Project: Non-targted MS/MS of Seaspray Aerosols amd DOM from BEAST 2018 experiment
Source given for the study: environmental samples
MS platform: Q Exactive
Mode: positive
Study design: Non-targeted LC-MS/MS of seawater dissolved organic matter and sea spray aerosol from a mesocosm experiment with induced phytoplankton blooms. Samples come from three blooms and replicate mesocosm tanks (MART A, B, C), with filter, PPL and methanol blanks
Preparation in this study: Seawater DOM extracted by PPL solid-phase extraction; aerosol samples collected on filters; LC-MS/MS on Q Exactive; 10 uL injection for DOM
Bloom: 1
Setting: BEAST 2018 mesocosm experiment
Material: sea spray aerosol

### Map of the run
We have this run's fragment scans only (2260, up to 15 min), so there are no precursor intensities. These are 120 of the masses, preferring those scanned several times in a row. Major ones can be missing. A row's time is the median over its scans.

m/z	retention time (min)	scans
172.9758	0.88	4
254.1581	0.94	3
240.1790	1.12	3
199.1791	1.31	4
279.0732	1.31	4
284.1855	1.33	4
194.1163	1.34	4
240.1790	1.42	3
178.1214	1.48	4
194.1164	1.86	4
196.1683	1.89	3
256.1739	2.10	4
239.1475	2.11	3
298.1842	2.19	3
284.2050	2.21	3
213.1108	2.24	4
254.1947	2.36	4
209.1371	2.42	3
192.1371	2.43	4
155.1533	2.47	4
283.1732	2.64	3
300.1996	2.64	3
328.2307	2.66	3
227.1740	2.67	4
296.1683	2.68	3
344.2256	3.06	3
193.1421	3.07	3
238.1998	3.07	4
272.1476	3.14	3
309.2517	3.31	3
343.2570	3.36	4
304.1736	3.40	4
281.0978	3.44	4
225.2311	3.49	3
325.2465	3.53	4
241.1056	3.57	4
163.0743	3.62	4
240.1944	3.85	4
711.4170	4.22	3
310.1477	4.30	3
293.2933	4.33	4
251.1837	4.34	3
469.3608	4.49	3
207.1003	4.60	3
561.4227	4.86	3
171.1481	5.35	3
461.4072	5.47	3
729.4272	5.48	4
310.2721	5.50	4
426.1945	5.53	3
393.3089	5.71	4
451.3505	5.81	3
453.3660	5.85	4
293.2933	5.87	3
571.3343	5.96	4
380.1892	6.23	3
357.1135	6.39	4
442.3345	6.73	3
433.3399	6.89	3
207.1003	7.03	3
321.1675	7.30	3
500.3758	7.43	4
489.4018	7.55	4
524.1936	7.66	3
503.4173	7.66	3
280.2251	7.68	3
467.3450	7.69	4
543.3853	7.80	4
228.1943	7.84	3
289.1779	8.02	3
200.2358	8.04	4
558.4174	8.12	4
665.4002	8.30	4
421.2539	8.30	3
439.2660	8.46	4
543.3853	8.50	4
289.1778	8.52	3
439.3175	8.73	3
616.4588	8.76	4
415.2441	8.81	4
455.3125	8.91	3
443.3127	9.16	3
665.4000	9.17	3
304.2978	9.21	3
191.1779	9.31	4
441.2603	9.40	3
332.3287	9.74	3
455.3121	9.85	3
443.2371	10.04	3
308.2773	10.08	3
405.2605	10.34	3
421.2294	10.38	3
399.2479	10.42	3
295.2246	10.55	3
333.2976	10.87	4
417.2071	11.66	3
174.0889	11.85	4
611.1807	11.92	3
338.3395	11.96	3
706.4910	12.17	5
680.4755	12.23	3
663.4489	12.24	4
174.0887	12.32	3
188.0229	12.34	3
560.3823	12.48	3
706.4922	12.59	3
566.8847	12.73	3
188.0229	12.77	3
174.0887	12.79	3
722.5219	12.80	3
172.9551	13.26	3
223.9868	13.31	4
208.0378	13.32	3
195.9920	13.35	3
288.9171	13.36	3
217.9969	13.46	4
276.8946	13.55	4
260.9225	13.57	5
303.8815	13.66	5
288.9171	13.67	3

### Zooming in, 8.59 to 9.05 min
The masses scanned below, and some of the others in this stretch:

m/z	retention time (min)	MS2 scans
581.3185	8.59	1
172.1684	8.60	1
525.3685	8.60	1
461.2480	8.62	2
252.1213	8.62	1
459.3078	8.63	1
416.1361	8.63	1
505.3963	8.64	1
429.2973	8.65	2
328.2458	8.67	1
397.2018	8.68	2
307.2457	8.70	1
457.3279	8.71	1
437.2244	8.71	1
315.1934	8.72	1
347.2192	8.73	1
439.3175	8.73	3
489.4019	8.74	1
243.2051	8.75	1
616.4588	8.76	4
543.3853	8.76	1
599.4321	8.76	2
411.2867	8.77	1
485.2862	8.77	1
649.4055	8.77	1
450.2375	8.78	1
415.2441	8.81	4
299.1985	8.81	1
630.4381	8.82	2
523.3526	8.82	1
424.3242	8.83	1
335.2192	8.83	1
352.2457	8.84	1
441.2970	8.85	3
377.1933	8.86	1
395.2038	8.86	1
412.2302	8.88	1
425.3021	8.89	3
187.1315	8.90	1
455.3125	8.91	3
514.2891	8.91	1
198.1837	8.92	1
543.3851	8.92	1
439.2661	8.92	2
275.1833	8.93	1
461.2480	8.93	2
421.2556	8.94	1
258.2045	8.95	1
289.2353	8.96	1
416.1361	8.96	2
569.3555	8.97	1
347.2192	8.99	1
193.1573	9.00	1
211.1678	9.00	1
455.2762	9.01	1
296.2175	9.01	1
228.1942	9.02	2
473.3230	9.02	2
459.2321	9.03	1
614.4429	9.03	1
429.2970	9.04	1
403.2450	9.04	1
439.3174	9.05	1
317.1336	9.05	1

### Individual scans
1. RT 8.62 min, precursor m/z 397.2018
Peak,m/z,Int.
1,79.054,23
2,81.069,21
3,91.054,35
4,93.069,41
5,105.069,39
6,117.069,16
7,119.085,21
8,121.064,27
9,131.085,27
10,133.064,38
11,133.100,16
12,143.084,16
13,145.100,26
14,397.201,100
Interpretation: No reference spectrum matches. Formula candidates: C21H33O5S+ 0.87. Top candidate: [M+H]+ of C21H32O5S. If C21H33O5S+: assigned ions: 145.100 C11H13+, 143.084 C11H11+, 133.100 C10H13+, 133.064 C9H9O+, 131.085 C10H11+, 121.064 C8H9O+, 119.085 C9H11+, 117.069 C9H9+, 105.069 C8H9+, 93.069 C7H9+, 91.054 C7H7+, 81.069 C6H9+, 79.054 C6H7+.

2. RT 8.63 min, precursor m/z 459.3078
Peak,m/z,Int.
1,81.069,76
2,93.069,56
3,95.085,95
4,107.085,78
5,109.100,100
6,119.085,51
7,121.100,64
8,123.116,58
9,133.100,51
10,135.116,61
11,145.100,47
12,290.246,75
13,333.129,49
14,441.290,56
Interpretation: Tentative composition C28H43O5+. Confidence 0.71.
Fragment ions:
81.069 C6H9+
93.069 C7H9+
95.085 C7H11+
107.085 C8H11+
109.100 C8H13+
119.085 C9H11+
121.100 C9H13+
123.116 C9H15+
133.100 C10H13+
135.116 C10H15+
145.100 C11H13+

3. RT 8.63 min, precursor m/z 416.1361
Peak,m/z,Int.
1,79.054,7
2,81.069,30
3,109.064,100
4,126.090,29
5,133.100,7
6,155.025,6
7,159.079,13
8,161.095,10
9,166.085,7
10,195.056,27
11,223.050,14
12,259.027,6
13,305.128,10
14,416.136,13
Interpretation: Tentative composition C20H28Cl2NO4+. Confidence 0.62.
Fragment ions:
79.054 C6H7+
81.069 C6H9+
109.064 C7H9O+
126.090 C7H12NO+
133.100 C10H13+
155.025 C8H8ClO+
159.079 C11H11O+
161.095 C11H13O+
166.085 C9H12NO2+
195.056 C11H12ClO+
223.050 C12H12ClO2+
259.027 C12H13Cl2O2+
305.128 C18H22ClO2+
416.136 C20H28Cl2NO4+ (precursor)

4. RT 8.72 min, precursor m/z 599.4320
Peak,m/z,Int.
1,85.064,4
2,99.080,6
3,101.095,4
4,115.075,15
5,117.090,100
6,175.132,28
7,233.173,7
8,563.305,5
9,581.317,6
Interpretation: [M+H]+ of C30H62O11: PPG (10), CC(O)COC(C)COC(C)COC(C)COC(C)COC(C)COC(C)COC(C)COC(C)COC(C)CO, or an isomer much like it. Confidence 0.94. Class: Organooxygen compounds.
Chance of each structure for C30H62O11 [M+H]+:
PPG (10), CC(O)COC(C)COC(C)COC(C)COC(C)COC(C)COC(C)COC(C)COC(C)COC(C)CO: 49%
CC(O)COC(C)COC(C)COC(C)COC(C)COCC(C)OCC(C)OCC(C)OCC(C)OCC(C)O: 9%
other: 42%
Fragment ions:
85.064 C5H9O+
99.080 C6H11O+
101.095 C6H13O+
115.075 C6H11O2+
117.090 C6H13O2+
175.132 C9H19O3+
233.173 C12H25O4+

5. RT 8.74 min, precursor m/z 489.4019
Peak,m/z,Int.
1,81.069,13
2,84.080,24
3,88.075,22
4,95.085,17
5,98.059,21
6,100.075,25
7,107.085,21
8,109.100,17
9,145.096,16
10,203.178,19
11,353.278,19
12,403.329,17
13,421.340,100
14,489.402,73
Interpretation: Tentative composition C30H53N2O3+. Confidence 0.64.
Fragment ions:
81.069 C6H9+
84.080 C5H10N+
88.075 C4H10NO+
95.085 C7H11+
98.059 C5H8NO+
100.075 C5H10NO+
107.085 C8H11+
109.100 C8H13+
145.096 C6H13N2O2+
203.178 C15H23+
353.278 C20H37N2O3+
403.329 C25H43N2O2+ loss of C5H10O
421.340 C25H45N2O3+ loss of C5H8
489.402 C30H53N2O3+ (precursor)

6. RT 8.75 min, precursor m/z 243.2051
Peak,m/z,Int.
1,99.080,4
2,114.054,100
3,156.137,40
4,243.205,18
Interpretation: Tentatively N,N-dibutylmorpholine-4-carboxamide, CCCCN(CCCC)C(=O)N1CCOCC1 (C13H26N2O2, [M+H]+). Confidence 0.51. Class: Oxazinanes.
Chance of each structure for C13H26N2O2 [M+H]+:
N,N-dibutylmorpholine-4-carboxamide, CCCCN(CCCC)C(=O)N1CCOCC1: 51%
other: 49%
Fragment ions:
99.080 C6H11O+
114.054 C5H8NO2+
156.137 C9H18NO+ loss of C4H9NO
243.205 C13H27N2O2+ (precursor)

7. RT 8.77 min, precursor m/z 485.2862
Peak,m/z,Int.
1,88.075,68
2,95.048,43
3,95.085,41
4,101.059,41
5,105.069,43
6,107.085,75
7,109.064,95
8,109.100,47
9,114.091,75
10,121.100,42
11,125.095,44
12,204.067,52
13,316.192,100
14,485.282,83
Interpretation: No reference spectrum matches. No confident formula. By mass alone: 125.095 C8H13O+, 121.100 C9H13+, 114.091 C6H12NO+, 109.100 C8H13+, 109.064 C7H9O+, 107.085 C8H11+, 105.069 C8H9+, 101.059 C5H9O2+, 95.085 C7H11+, 95.048 C6H7O+, 88.075 C4H10NO+.

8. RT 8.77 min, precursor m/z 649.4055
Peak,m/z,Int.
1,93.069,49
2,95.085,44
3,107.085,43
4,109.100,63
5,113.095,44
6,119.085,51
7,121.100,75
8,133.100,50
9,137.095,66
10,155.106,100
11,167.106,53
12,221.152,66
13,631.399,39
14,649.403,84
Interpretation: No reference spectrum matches. Formula candidates: C40H57O7+ 0.79. Top candidate: [M+H]+ of C40H56O7. If C40H57O7+: peaks explained: 221.152 C14H21O2+, 167.106 C10H15O2+, 155.106 C9H15O2+, 137.095 C9H13O+, 133.100 C10H13+, 121.100 C9H13+, 119.085 C9H11+, 113.095 C7H13O+, 109.100 C8H13+, 107.085 C8H11+, 95.085 C7H11+, 93.069 C7H9+.

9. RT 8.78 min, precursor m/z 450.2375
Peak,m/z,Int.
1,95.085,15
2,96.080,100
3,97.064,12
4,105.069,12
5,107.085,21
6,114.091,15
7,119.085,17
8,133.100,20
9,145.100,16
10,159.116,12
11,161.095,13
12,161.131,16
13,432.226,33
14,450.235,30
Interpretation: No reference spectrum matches. Formula candidates: C24H37NO5P+ 0.64. Top candidate: [M+H]+ of C24H36NO5P. If C24H37NO5P+: assigned product ions: 432.226 C24H35NO4P+, 161.131 C12H17+, 161.095 C11H13O+, 159.116 C12H15+, 145.100 C11H13+, 133.100 C10H13+, 119.085 C9H11+, 114.091 C6H12NO+, 107.085 C8H11+, 105.069 C8H9+, 97.064 C6H9O+, 96.080 C6H10N+, 95.085 C7H11+. Losses from the precursor: H2O to 432.226.

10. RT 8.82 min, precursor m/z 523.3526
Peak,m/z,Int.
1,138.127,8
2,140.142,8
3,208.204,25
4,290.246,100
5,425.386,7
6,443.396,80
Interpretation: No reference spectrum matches. Formula candidates: C29H51N2O4S+ 0.68. If C29H51N2O4S+: fragments: 443.396 C29H51N2O+, 425.386 C29H49N2+, 290.246 C19H32NO+, 208.204 C14H26N+, 140.142 C9H18N+, 138.127 C9H16N+. Losses from the precursor: SO3 to 443.396.

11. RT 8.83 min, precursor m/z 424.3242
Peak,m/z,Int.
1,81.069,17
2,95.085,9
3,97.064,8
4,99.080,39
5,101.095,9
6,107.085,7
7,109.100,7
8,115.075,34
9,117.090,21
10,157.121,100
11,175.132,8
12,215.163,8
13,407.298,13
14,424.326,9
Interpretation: Tentatively C=CCOCC(C)OCC(C)OCC(C)OCC(C)OCC(C)OCC(C)O or a related isomer (C21H42O7, [M+NH4]+). Confidence 0.50. Class: Organooxygen compounds.
Chance of each structure for C21H42O7 [M+NH4]+:
C=CCOCC(C)OCC(C)OCC(C)OCC(C)OCC(C)OCC(C)O: 41%
other: 59%
Fragment ions:
81.069 C6H9+
95.085 C7H11+
97.064 C6H9O+
99.080 C6H11O+
101.095 C6H13O+
107.085 C8H11+
109.100 C8H13+
115.075 C6H11O2+
117.090 C6H13O2+
157.121 C9H17O2+
175.132 C9H19O3+
215.163 C12H23O3+
407.298 C21H43O7+ loss of NH3
424.326 C21H46NO7+ (precursor)

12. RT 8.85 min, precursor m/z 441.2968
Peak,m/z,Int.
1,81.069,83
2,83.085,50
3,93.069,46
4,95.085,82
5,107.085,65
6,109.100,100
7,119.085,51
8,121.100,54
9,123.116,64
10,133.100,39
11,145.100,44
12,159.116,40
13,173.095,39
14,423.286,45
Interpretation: Composition C28H41O4+; not identified further. Confidence 0.98.
Fragment ions:
81.069 C6H9+
83.085 C6H11+
93.069 C7H9+
95.085 C7H11+
107.085 C8H11+
109.100 C8H13+
119.085 C9H11+
121.100 C9H13+
123.116 C9H15+
133.100 C10H13+
145.100 C11H13+
159.116 C12H15+
173.095 C12H13O+
423.286 C28H39O3+ loss of H2O

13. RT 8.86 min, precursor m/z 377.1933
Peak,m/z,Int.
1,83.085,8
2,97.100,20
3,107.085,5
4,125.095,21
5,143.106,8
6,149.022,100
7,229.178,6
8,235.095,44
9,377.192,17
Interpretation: Composition C21H29O6+; not identified further. Confidence 0.93.
Fragment ions:
83.085 C6H11+
97.100 C7H13+
107.085 C8H11+
125.095 C8H13O+
143.106 C8H15O2+
149.022 C8H5O3+
229.178 C13H25O3+
235.095 C13H15O4+
377.192 C21H29O6+ (precursor)

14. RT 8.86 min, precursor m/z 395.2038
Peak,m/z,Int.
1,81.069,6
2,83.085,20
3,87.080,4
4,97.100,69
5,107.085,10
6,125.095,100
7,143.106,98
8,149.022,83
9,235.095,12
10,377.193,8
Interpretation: Ion C21H31O7+, likely [M+H]+ of C21H30O7; structure open. Confidence 0.96.
Fragment ions:
81.069 C6H9+
83.085 C6H11+
87.080 C5H11O+
97.100 C7H13+
107.085 C8H11+
125.095 C8H13O+
143.106 C8H15O2+
149.022 C8H5O3+
235.095 C13H15O4+
377.193 C21H29O6+ loss of H2O

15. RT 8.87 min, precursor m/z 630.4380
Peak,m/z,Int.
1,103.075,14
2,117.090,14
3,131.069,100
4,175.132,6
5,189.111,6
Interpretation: Ion C30H64NO12+, likely [M+NH4]+ of C30H60O12; structure open. Confidence 0.96.
Chance of each structure for C30H60O12 [M+NH4]+:
CC(O)COC(C)COC(C)COC(C)COC(C)COC(C)COC(C)COC(C)COC(C)COC(C)C(=O)O (in silico): 9%
CC(O)COC(C)COC(C)COC(C)COC(C)COC(C)COC(C)COC(C)COC(C)COCCC(=O)O: 6%
other: 85%
Fragment ions:
103.075 C5H11O2+
117.090 C6H13O2+
131.069 C6H11O3+
175.132 C9H19O3+
189.111 C9H17O4+

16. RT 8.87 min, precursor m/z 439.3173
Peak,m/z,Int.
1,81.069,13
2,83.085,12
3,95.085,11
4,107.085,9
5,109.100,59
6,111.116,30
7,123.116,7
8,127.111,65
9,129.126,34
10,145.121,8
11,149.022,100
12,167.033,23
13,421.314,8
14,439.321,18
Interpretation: Tentative composition C29H43O3+. Confidence 0.82.
Fragment ions:
81.069 C6H9+
83.085 C6H11+
95.085 C7H11+
107.085 C8H11+
109.100 C8H13+
111.116 C8H15+
123.116 C9H15+
127.111 C8H15O+
129.126 C8H17O+
145.121 C8H17O2+
149.022 C8H5O3+
439.321 C29H43O3+ (precursor)

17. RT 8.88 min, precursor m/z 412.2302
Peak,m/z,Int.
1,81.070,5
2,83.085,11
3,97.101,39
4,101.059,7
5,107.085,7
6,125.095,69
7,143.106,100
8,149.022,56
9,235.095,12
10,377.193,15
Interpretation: Elutes with scan 14, and the two masses fit one molecule, C21H30O7, as [M+H]+ there and [M+NH4]+ here. So this ion is probably C21H34NO7+.
Fragment ions:
81.070 C6H9+
83.085 C6H11+
97.101 C7H13+
101.059 C5H9O2+
107.085 C8H11+
125.095 C8H13O+
143.106 C8H15O2+
149.022 C8H5O3+
235.095 C13H15O4+
377.193 C21H29O6+ loss of H2O + NH3

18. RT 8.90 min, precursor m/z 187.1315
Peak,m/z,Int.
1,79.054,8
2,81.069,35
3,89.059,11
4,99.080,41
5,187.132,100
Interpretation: Composition C10H19O3+; not identified further. Confidence 0.99.
Fragment ions:
79.054 C6H7+
81.069 C6H9+
89.059 C4H9O2+ loss of C6H10O
99.080 C6H11O+ loss of C4H8O2
187.132 C10H19O3+ (precursor)

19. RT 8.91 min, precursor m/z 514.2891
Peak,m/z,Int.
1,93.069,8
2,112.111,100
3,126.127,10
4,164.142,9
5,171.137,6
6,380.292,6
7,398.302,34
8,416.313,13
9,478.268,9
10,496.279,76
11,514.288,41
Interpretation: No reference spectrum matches. Formula candidates: C31H41NNaO4+ 0.20; C28H40N3O6+ 0.11. Losses from the precursor: H2O to 496.279, H3PO4 to 416.313. By mass alone: 171.137 C10H19O2+, 164.142 C11H18N+, 126.127 C8H16N+, 112.111 C7H14N+, 93.069 C7H9+.

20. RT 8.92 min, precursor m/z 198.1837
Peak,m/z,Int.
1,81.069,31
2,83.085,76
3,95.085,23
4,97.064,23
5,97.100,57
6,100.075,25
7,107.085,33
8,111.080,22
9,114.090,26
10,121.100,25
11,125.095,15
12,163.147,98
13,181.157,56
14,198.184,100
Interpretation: Level 3: related to the [M+H-H2O]+ ion of 3-hydroxylauric acid, CCCCCCCCCC(O)CC(=O)O, with +HN -O (-0.9840 Da). Ion formula C12H24NO+. Most simply O replaced by NH (such as acid to amide), position undetermined.
Fragment ions:
81.069 C6H9+
83.085 C6H11+
95.085 C7H11+
97.064 C6H9O+
97.100 C7H13+
100.075 C5H10NO+ loss of C7H14
107.085 C8H11+
111.080 C7H11O+ loss of C5H13N
114.090 C6H12NO+ loss of C6H12
121.100 C9H13+
125.095 C8H13O+ loss of C4H11N
163.147 C12H19+ loss of H2O + NH3
181.157 C12H21O+ loss of NH3
198.184 C12H24NO+ (precursor)

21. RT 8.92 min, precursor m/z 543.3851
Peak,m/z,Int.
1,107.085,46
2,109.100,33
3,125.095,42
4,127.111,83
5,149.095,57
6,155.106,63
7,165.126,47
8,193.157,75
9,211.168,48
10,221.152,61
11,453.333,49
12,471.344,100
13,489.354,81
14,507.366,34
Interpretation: Ion C30H55O8+, likely [M+H]+ of C30H54O8; structure open. Confidence 0.93. Class: Prenol lipids.
Fragment ions:
107.085 C8H11+
109.100 C8H13+
125.095 C8H13O+
127.111 C8H15O+
149.095 C10H13O+
155.106 C9H15O2+
165.126 C11H17O+
193.157 C13H21O+
211.168 C13H23O2+
221.152 C14H21O2+
453.333 C30H45O3+
471.344 C30H47O4+
489.354 C30H49O5+ loss of 3 H2O
507.366 C30H51O6+ loss of 2 H2O

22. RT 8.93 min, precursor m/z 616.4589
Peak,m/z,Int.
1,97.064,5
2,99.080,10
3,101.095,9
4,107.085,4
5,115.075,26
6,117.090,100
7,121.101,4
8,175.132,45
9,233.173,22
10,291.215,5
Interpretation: This mass peaks at the same time as that of scan 4, and together they fit one molecule, C30H62O11, as [M+H]+ there and [M+NH4]+ here. [M+NH4]+ of C30H62O11: PPG (10), CC(O)COC(C)COC(C)COC(C)COC(C)COC(C)COC(C)COC(C)COC(C)COC(C)CO, or an isomer much like it. Confidence 0.93.
Chance of each structure for C30H62O11 [M+NH4]+:
PPG (10), CC(O)COC(C)COC(C)COC(C)COC(C)COC(C)COC(C)COC(C)COC(C)COC(C)CO: 47%
CC(O)COC(C)COC(C)COC(C)COC(C)COCC(C)OCC(C)OCC(C)OCC(C)OCC(C)O: 10%
other: 43%
Fragment ions:
97.064 C6H9O+
99.080 C6H11O+
101.095 C6H13O+
107.085 C8H11+
115.075 C6H11O2+
117.090 C6H13O2+
121.101 C9H13+
175.132 C9H19O3+
233.173 C12H25O4+
291.215 C15H31O5+

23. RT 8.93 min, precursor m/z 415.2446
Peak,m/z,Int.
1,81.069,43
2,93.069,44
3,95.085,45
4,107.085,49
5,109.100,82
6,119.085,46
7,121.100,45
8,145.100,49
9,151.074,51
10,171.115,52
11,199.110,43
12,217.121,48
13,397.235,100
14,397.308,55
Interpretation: Composition C25H35O5+; not identified further. Confidence 1.00.
Fragment ions:
81.069 C6H9+
93.069 C7H9+
95.085 C7H11+
107.085 C8H11+
109.100 C8H13+
119.085 C9H11+
121.100 C9H13+
145.100 C11H13+
151.074 C9H11O2+
171.115 C13H15+
199.110 C14H15O+
217.121 C14H17O2+
397.235 C25H33O4+ loss of H2O

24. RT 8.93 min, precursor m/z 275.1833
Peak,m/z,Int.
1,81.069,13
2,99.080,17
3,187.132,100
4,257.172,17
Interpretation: Ion C14H27O5+, likely [M+H]+ of C14H26O5; structure open. Confidence 0.98.
Chance of each structure for C14H26O5 [M+H]+:
CCC(CO)(COC(=O)C(C)C)COC(=O)C(C)C: 36%
[2-(butanoyloxymethyl)-2-(hydroxymethyl)butyl] butanoate, CCCC(=O)OCC(CC)(CO)COC(=O)CCC: 17%
other: 47%
Fragment ions:
81.069 C6H9+
99.080 C6H11O+
187.132 C10H19O3+ loss of C4H8O2
257.172 C14H25O4+ loss of H2O

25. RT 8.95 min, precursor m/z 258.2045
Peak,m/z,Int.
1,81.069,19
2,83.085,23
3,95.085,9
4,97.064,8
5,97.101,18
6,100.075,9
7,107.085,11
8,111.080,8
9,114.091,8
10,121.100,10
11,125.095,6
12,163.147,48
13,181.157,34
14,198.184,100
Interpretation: Composition C14H28NO3+; not identified further. Confidence 1.00.
Fragment ions:
81.069 C6H9+
83.085 C6H11+
95.085 C7H11+
97.064 C6H9O+
97.101 C7H13+
100.075 C5H10NO+
107.085 C8H11+
111.080 C7H11O+
114.091 C6H12NO+
121.100 C9H13+
125.095 C8H13O+
163.147 C12H19+
181.157 C12H21O+ loss of C2H7NO2
198.184 C12H24NO+ loss of C2H4O2

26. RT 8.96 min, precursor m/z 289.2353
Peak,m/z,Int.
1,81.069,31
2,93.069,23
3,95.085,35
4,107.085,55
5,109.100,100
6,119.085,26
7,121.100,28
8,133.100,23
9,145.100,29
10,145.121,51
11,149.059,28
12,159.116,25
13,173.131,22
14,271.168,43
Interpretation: Tentative composition C16H33O4+. Confidence 0.59.
Fragment ions:
81.069 C6H9+
93.069 C7H9+
95.085 C7H11+
107.085 C8H11+
109.100 C8H13+
119.085 C9H11+
121.100 C9H13+
133.100 C10H13+
145.100 C11H13+
145.121 C8H17O2+
173.131 C13H17+

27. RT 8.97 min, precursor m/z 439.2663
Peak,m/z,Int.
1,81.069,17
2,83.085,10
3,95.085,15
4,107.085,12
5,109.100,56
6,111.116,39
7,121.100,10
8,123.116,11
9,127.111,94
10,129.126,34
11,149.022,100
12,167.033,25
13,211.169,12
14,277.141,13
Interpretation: Ion C24H39O7+, likely [M+H]+ of C24H38O7; structure open. Confidence 0.97.
Fragment ions:
81.069 C6H9+
83.085 C6H11+
95.085 C7H11+
107.085 C8H11+
109.100 C8H13+
111.116 C8H15+
121.100 C9H13+
123.116 C9H15+
127.111 C8H15O+
129.126 C8H17O+
149.022 C8H5O3+
167.033 C8H7O4+
211.169 C13H23O2+
277.141 C16H21O4+

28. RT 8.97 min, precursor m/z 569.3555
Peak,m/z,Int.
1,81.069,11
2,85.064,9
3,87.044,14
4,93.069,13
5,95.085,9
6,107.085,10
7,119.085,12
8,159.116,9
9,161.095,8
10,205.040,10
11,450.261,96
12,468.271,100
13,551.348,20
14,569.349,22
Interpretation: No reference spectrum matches. Formula candidates: C33H49N2O6+ 0.50. If C33H49N2O6+: assigned ions: 468.271 C28H38NO5+, 450.261 C28H36NO4+, 161.095 C11H13O+, 159.116 C12H15+, 119.085 C9H11+, 107.085 C8H11+, 95.085 C7H11+, 93.069 C7H9+, 87.044 C4H7O2+, 85.064 C5H9O+, 81.069 C6H9+.

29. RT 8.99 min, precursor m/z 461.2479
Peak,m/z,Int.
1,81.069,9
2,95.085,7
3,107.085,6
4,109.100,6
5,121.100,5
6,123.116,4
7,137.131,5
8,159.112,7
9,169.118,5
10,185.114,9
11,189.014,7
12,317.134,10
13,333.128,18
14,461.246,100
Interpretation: Appears at about the same time as scan 27, and together they fit one molecule, C24H38O7, as [M+H]+ there and [M+Na]+ here. So this ion is probably C24H38NaO7+.
Fragment ions:
81.069 C6H9+
95.085 C7H11+
107.085 C8H11+
109.100 C8H13+
121.100 C9H13+
123.116 C9H15+
137.131 C10H17+
169.118 C8H18NaO2+
185.114 C8H18NaO3+
189.014 C8H6NaO4+
317.134 C16H22NaO5+
333.128 C16H22NaO6+
461.246 C24H38NaO7+ (precursor)

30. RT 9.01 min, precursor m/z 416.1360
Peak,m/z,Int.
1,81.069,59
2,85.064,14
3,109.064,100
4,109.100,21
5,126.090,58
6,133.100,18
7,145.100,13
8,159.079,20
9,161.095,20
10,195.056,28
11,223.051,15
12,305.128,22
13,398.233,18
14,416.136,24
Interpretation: Tentative composition C20H28Cl2NO4+. Confidence 0.62.
Fragment ions:
81.069 C6H9+
85.064 C5H9O+
109.064 C7H9O+
109.100 C8H13+
126.090 C7H12NO+
133.100 C10H13+
145.100 C11H13+
159.079 C11H11O+
161.095 C11H13O+
195.056 C11H12ClO+
223.051 C12H12ClO2+
305.128 C18H22ClO2+
416.136 C20H28Cl2NO4+ (precursor)

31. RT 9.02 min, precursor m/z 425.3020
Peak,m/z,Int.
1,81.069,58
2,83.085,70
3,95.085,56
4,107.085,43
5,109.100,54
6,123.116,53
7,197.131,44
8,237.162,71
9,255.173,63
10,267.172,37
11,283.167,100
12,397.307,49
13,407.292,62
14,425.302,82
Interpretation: Composition C28H41O3+; not identified further. Confidence 1.00.
Fragment ions:
81.069 C6H9+
83.085 C6H11+
95.085 C7H11+
107.085 C8H11+
109.100 C8H13+
123.116 C9H15+
197.131 C15H17+
237.162 C18H21+
255.173 C18H23O+
267.172 C19H23O+
283.167 C19H23O2+
397.307 C27H41O2+ loss of CO
407.292 C28H39O2+ loss of H2O
425.302 C28H41O3+ (precursor)

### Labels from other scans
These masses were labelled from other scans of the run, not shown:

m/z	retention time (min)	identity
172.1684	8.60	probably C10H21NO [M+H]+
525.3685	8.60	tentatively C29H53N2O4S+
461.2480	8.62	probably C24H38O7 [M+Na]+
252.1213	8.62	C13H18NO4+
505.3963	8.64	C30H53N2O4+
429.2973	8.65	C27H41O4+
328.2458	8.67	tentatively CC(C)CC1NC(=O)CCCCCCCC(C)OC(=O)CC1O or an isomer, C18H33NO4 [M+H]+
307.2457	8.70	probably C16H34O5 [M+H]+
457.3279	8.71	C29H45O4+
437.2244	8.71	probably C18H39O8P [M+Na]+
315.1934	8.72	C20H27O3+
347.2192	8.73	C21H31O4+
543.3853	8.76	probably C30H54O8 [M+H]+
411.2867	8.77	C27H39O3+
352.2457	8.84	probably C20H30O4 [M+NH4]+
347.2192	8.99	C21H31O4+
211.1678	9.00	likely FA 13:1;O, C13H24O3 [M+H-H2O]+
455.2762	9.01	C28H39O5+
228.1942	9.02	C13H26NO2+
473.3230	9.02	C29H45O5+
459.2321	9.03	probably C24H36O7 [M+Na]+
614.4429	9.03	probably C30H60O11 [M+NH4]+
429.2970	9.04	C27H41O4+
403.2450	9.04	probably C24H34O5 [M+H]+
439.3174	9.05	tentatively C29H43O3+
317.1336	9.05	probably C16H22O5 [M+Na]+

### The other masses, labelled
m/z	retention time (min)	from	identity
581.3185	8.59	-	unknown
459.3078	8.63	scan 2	tentatively C28H43O5+
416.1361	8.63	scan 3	tentatively C20H28Cl2NO4+
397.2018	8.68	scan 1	unknown
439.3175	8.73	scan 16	tentatively C29H43O3+
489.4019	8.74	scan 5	tentatively C30H53N2O3+
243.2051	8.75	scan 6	tentatively N,N-dibutylmorpholine-4-carboxamide, C13H26N2O2 [M+H]+, usually a lab contaminant
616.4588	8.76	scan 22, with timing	probably [M+NH4]+ of the molecule that gives 599.4321 (PPG (10) or an isomer), usually a lab contaminant
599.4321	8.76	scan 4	PPG (10) or an isomer, C30H62O11 [M+H]+, usually a lab contaminant
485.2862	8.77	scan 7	unknown
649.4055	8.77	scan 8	unknown
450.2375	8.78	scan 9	unknown
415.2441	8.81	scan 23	C25H35O5+
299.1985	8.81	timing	probably [M+H-2H2O]+ of the molecule that gives 352.2457 (C20H30O4)
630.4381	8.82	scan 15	probably C30H60O12 [M+NH4]+
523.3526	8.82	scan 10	unknown
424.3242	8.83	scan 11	tentatively C=CCOCC(C)OCC(C)OCC(C)OCC(C)OCC(C)OCC(C)O or an isomer, C21H42O7 [M+NH4]+, usually a lab contaminant
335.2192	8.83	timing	probably [M+H]+ of the molecule that gives 352.2457 (C20H30O4)
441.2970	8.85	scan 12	C28H41O4+
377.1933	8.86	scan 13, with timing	probably [M+H-H2O]+ of the molecule that gives 395.2038 (C21H30O7)
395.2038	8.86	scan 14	probably C21H30O7 [M+H]+
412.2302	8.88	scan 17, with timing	probably [M+NH4]+ of the molecule that gives 395.2038 (C21H30O7)
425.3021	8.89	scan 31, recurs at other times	C28H41O3+ (perhaps background, or a peak's tail)
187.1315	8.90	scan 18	C10H19O3+
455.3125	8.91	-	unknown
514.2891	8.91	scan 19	unknown
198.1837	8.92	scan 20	C12H24NO+
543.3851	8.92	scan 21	probably C30H54O8 [M+H]+
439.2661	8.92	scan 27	probably C24H38O7 [M+H]+
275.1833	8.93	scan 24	probably C14H26O5 [M+H]+
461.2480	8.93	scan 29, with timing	probably [M+Na]+ of the molecule that gives 439.2661 (C24H38O7)
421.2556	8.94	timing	probably [M+H-H2O]+ of the molecule that gives 439.2661 (C24H38O7)
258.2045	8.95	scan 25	C14H28NO3+
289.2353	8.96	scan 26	tentatively C16H33O4+
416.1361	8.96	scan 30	tentatively C20H28Cl2NO4+
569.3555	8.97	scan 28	unknown
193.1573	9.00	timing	probably [M+H-2H2O]+ of the molecule that gives 211.1678 (likely FA 13:1;O)
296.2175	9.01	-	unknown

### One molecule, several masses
- At 8.76 min, 2 masses probably come from one molecule, PPG (10) or an isomer (C30H62O11), usually a lab contaminant: 599.4321 [M+H]+ and 616.4588 [M+NH4]+.
- At 8.84 min, 3 masses probably come from one molecule, C20H30O4: 352.2457 [M+NH4]+, 335.2192 [M+H]+ and 299.1985 [M+H-2H2O]+.
- At 8.86 min, 3 masses probably come from one molecule, C21H30O7: 395.2038 [M+H]+, 412.2302 [M+NH4]+ and 377.1933 [M+H-H2O]+.
- At 8.92 min, 3 masses probably come from one molecule, C24H38O7: 439.2661 [M+H]+, 461.2480 [M+Na]+ and 421.2556 [M+H-H2O]+.
- At 9.00 min, 2 masses probably come from one molecule, likely FA 13:1;O (C13H24O3): 211.1678 [M+H-H2O]+ and 193.1573 [M+H-2H2O]+.